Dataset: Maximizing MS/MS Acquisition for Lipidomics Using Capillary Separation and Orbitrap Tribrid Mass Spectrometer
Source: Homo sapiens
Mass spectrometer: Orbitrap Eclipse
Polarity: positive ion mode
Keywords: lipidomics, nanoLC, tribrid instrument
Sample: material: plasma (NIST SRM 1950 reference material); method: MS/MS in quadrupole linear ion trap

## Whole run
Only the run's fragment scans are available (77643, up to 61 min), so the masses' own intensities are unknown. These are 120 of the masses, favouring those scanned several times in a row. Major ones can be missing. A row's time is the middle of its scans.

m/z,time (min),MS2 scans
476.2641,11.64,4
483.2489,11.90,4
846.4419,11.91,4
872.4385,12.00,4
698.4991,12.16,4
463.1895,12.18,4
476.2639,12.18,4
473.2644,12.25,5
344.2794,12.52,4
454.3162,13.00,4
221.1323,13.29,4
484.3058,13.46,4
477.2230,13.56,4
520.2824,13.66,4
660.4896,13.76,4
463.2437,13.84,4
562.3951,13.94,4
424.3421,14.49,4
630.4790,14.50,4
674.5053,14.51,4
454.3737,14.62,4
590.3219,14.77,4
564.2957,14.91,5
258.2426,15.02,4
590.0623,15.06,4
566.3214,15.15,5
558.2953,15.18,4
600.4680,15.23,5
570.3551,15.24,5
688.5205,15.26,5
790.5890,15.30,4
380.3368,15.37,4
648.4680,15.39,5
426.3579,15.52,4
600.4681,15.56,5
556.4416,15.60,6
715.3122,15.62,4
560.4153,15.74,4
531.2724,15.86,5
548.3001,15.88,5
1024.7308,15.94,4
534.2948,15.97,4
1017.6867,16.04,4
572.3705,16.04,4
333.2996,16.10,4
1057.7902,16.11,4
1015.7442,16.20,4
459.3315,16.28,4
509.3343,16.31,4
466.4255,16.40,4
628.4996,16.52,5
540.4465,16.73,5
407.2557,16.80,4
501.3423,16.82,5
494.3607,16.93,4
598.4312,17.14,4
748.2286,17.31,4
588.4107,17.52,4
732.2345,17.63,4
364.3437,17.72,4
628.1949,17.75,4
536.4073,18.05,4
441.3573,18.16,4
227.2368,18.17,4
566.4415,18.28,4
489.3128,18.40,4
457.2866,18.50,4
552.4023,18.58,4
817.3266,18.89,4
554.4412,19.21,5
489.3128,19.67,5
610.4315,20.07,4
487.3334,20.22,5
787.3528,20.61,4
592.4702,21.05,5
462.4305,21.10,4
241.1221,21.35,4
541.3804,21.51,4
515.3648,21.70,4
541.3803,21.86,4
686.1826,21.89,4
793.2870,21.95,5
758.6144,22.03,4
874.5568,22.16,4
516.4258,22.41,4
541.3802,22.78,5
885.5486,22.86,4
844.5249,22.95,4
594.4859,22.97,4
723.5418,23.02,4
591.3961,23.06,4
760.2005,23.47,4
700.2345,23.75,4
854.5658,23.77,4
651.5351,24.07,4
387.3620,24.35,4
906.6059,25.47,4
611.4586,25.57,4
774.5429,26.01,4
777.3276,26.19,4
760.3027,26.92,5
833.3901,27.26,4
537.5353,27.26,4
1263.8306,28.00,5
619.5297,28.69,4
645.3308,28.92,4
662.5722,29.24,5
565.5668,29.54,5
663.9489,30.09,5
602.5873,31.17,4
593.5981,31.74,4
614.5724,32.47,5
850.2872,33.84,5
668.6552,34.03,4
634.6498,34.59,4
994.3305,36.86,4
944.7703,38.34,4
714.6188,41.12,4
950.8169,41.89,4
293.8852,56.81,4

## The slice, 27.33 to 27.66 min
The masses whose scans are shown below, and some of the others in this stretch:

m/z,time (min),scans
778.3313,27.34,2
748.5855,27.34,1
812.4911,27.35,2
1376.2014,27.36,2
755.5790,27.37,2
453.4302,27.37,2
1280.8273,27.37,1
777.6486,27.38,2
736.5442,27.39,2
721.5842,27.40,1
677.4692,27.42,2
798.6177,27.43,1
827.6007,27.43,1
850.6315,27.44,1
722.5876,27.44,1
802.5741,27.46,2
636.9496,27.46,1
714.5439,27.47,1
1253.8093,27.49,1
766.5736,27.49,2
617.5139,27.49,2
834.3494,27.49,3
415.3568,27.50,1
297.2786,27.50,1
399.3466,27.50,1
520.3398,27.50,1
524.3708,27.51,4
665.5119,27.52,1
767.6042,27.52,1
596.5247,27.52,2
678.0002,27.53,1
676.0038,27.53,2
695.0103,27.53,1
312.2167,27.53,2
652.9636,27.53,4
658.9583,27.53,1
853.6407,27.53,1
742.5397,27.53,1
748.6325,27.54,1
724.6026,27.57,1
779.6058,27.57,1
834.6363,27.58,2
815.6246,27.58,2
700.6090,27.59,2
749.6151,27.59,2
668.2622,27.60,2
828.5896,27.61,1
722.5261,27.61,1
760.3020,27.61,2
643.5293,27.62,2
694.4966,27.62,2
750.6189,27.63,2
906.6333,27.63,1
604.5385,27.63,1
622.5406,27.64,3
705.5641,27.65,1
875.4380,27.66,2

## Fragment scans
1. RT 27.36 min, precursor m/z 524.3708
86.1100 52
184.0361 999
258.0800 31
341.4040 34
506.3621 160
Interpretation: Ion formula probably C26H55NO7P+. Confidence 0.78.
Fragment ions:
  184.0361 C4H11NO5P+

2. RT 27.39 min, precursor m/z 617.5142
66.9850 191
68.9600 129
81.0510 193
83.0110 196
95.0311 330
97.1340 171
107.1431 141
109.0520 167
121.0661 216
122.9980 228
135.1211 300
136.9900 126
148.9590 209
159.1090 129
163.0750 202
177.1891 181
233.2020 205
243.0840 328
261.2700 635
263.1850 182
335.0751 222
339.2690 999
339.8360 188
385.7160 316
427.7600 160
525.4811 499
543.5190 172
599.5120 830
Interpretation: Ion formula C39H69O5+; adduct and structure open.

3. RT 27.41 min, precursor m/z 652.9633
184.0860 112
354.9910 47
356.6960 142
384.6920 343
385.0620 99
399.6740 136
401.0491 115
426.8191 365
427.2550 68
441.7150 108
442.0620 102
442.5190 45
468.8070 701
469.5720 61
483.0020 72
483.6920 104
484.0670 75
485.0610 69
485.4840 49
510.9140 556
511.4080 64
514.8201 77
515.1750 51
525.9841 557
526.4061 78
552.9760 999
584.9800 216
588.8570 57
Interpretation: Reads as inorganic or metal-containing ion. Confidence 0.65.

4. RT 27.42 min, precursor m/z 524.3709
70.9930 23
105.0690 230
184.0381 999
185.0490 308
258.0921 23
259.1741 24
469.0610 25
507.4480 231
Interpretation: Ion formula C26H55NO7P+; adduct and structure open. This scan alone may not settle the call.

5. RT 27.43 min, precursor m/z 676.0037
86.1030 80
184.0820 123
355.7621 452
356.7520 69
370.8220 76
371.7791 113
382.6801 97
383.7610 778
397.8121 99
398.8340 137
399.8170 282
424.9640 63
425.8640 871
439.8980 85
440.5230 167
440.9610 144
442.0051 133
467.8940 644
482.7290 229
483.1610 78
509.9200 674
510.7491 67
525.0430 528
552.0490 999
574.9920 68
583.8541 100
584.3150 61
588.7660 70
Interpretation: Reads as inorganic or metal-containing ion. Confidence 0.65.

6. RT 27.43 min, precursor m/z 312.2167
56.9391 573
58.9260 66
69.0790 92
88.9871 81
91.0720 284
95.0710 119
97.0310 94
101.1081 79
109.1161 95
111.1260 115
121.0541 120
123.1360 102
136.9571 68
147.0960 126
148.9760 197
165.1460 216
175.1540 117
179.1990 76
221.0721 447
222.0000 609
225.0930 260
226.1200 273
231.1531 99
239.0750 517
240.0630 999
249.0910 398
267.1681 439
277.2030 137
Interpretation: Ion formula probably C17H30NO4+. Some main peaks are unassigned, so the spectrum may be mixed.

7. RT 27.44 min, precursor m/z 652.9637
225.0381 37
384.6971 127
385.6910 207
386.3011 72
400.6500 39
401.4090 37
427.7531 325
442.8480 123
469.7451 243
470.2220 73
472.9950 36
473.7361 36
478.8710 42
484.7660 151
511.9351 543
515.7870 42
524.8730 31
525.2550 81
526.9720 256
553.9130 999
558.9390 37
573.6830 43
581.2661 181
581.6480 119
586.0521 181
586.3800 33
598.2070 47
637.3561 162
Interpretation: Reads as inorganic or metal-containing ion. Confidence 0.65.

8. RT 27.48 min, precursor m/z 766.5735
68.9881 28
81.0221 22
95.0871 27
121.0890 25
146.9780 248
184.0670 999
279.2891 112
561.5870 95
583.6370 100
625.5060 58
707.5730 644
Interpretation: Ion formula C44H81NO7P+; adduct and structure open. Some main peaks are unassigned, so the spectrum may be mixed.

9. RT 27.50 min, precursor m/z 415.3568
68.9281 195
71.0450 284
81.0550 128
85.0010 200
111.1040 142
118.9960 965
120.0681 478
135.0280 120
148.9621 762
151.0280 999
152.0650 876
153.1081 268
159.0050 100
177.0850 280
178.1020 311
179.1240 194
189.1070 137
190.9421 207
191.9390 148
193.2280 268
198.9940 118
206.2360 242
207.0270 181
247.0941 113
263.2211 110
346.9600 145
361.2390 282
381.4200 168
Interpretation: Ion formula C28H47O2+; adduct and structure open. This scan alone may not settle the call. Some main peaks are unassigned, so the spectrum may be mixed.

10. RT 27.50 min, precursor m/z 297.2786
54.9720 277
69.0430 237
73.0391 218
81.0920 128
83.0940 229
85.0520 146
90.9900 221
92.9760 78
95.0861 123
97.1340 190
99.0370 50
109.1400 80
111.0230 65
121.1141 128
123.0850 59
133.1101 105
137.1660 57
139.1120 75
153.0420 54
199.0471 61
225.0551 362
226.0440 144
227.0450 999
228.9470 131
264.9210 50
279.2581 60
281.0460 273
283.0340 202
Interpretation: Ion formula probably C19H37O2+. Some main peaks are unassigned, so the spectrum may be mixed.

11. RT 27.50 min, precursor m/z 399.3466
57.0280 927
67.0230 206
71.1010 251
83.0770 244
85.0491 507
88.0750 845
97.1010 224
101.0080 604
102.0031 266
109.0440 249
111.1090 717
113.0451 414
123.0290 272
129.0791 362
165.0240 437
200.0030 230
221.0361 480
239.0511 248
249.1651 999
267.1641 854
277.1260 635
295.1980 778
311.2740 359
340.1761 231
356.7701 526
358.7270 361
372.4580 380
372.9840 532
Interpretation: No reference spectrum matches. Formula: undetermined.

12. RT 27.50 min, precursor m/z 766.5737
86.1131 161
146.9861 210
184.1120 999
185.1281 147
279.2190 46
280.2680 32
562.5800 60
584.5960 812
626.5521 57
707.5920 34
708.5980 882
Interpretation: Ion formula probably C44H81NO7P+.

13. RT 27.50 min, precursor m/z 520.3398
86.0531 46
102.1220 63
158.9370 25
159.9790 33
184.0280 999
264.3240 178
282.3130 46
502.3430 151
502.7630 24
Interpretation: Ion formula probably C26H51NO7P+. Confidence 0.63.
Fragment ions:
  184.0280 C8H9O3P+•

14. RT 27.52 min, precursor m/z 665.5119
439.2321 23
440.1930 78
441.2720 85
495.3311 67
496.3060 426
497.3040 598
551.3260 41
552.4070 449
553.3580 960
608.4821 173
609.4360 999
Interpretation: Ion formula C41H70NaO5+; adduct and structure open. Another ion of the same compound would help confirm this. Some main peaks are unassigned, so the spectrum may be mixed.

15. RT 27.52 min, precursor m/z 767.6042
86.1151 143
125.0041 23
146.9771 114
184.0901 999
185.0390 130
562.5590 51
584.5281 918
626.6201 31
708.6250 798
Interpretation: Ion formula probably C42H85N2NaO6P+.

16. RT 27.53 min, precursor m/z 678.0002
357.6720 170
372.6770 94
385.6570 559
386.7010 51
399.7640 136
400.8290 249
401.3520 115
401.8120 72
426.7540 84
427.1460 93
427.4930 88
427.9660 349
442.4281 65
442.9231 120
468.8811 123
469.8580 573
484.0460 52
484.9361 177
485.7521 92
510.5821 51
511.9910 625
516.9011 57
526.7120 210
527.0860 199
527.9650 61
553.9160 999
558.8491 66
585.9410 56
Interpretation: Reads as inorganic or metal-containing ion. Confidence 0.65.

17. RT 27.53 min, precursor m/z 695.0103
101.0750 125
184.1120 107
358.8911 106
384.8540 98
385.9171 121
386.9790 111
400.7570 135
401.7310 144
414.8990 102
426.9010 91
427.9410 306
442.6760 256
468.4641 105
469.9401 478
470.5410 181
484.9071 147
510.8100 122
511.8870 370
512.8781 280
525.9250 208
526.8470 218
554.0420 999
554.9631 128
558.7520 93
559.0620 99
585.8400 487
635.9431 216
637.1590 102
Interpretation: Reads as inorganic or metal-containing ion. Confidence 0.65.

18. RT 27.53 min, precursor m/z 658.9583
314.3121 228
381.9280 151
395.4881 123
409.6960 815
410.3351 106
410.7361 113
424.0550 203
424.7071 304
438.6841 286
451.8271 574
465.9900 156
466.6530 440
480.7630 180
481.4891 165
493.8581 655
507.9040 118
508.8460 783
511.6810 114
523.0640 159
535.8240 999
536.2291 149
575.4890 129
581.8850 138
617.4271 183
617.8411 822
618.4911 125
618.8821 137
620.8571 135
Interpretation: Reads as inorganic or metal-containing ion. Confidence 0.65.

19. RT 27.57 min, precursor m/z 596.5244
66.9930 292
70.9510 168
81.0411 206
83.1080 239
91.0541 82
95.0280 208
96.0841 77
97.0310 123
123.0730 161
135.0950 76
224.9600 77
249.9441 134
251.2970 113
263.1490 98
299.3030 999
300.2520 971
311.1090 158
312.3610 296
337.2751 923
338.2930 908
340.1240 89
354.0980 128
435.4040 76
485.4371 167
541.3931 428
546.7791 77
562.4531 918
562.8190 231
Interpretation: Ion formula probably C36H70NO5+. Some main peaks are unassigned, so the spectrum may be mixed.

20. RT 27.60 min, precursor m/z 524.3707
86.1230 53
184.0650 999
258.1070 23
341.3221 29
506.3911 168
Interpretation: Ion formula C26H55NO7P+; adduct and structure open. Confidence 0.97. Likely class: Glycerophospholipids.

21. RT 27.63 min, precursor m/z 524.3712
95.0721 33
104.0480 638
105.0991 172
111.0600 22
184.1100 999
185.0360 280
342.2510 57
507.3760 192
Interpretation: Ion formula C26H55NO7P+; adduct and structure open. Confidence 0.91. Likely class: Glycerophospholipids.
Fragment ions:
  185.0360 C8H10O3P+
  184.1100 C6H19NO3P+

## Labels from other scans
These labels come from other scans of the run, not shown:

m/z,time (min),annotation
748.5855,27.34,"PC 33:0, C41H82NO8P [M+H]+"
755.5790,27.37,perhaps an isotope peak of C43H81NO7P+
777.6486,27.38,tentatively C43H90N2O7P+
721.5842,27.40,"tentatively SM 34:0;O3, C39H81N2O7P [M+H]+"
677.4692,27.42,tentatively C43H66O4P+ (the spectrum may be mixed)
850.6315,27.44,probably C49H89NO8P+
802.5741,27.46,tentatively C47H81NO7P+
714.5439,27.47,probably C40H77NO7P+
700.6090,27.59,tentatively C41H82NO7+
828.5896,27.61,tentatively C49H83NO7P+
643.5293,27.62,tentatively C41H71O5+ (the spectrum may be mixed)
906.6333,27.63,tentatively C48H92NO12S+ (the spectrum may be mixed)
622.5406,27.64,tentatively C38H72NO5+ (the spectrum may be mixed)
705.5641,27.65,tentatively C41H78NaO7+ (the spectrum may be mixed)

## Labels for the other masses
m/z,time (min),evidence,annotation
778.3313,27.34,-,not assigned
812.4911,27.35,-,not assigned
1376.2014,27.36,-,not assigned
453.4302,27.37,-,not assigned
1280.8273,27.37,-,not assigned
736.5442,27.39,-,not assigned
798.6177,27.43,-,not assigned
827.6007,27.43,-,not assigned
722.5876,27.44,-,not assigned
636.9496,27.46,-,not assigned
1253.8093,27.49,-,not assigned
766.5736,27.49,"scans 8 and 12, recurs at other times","probably C44H81NO7P+ (the spectrum may be mixed) (perhaps background, or a peak's tail)"
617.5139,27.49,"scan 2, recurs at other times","probably C39H69O5+ (perhaps background, or a peak's tail)"
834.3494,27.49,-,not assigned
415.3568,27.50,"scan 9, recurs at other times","probably C28H47O2+ (the spectrum may be mixed) (perhaps background, or a peak's tail)"
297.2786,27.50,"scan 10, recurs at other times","tentatively C19H37O2+ (the spectrum may be mixed) (perhaps background, or a peak's tail)"
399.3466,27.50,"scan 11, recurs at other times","not assigned (perhaps background, or a peak's tail)"
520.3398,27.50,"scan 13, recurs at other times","tentatively C26H51NO7P+ (perhaps background, or a peak's tail)"
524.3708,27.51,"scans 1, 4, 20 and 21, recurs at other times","tentatively C26H55NO7P+ (perhaps background, or a peak's tail)"
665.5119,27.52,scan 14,probably C41H70NaO5+ (the spectrum may be mixed)
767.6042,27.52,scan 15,tentatively C42H85N2NaO6P+
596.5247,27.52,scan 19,tentatively C36H70NO5+ (the spectrum may be mixed)
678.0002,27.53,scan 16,probably an inorganic or metal-containing ion
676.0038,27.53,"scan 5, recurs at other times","probably an inorganic or metal-containing ion (perhaps background, or a peak's tail)"
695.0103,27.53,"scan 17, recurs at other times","probably an inorganic or metal-containing ion (perhaps background, or a peak's tail)"
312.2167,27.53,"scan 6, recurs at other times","tentatively C17H30NO4+ (the spectrum may be mixed) (perhaps background, or a peak's tail)"
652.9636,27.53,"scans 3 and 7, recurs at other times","probably an inorganic or metal-containing ion (perhaps background, or a peak's tail)"
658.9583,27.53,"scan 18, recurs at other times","probably an inorganic or metal-containing ion (perhaps background, or a peak's tail)"
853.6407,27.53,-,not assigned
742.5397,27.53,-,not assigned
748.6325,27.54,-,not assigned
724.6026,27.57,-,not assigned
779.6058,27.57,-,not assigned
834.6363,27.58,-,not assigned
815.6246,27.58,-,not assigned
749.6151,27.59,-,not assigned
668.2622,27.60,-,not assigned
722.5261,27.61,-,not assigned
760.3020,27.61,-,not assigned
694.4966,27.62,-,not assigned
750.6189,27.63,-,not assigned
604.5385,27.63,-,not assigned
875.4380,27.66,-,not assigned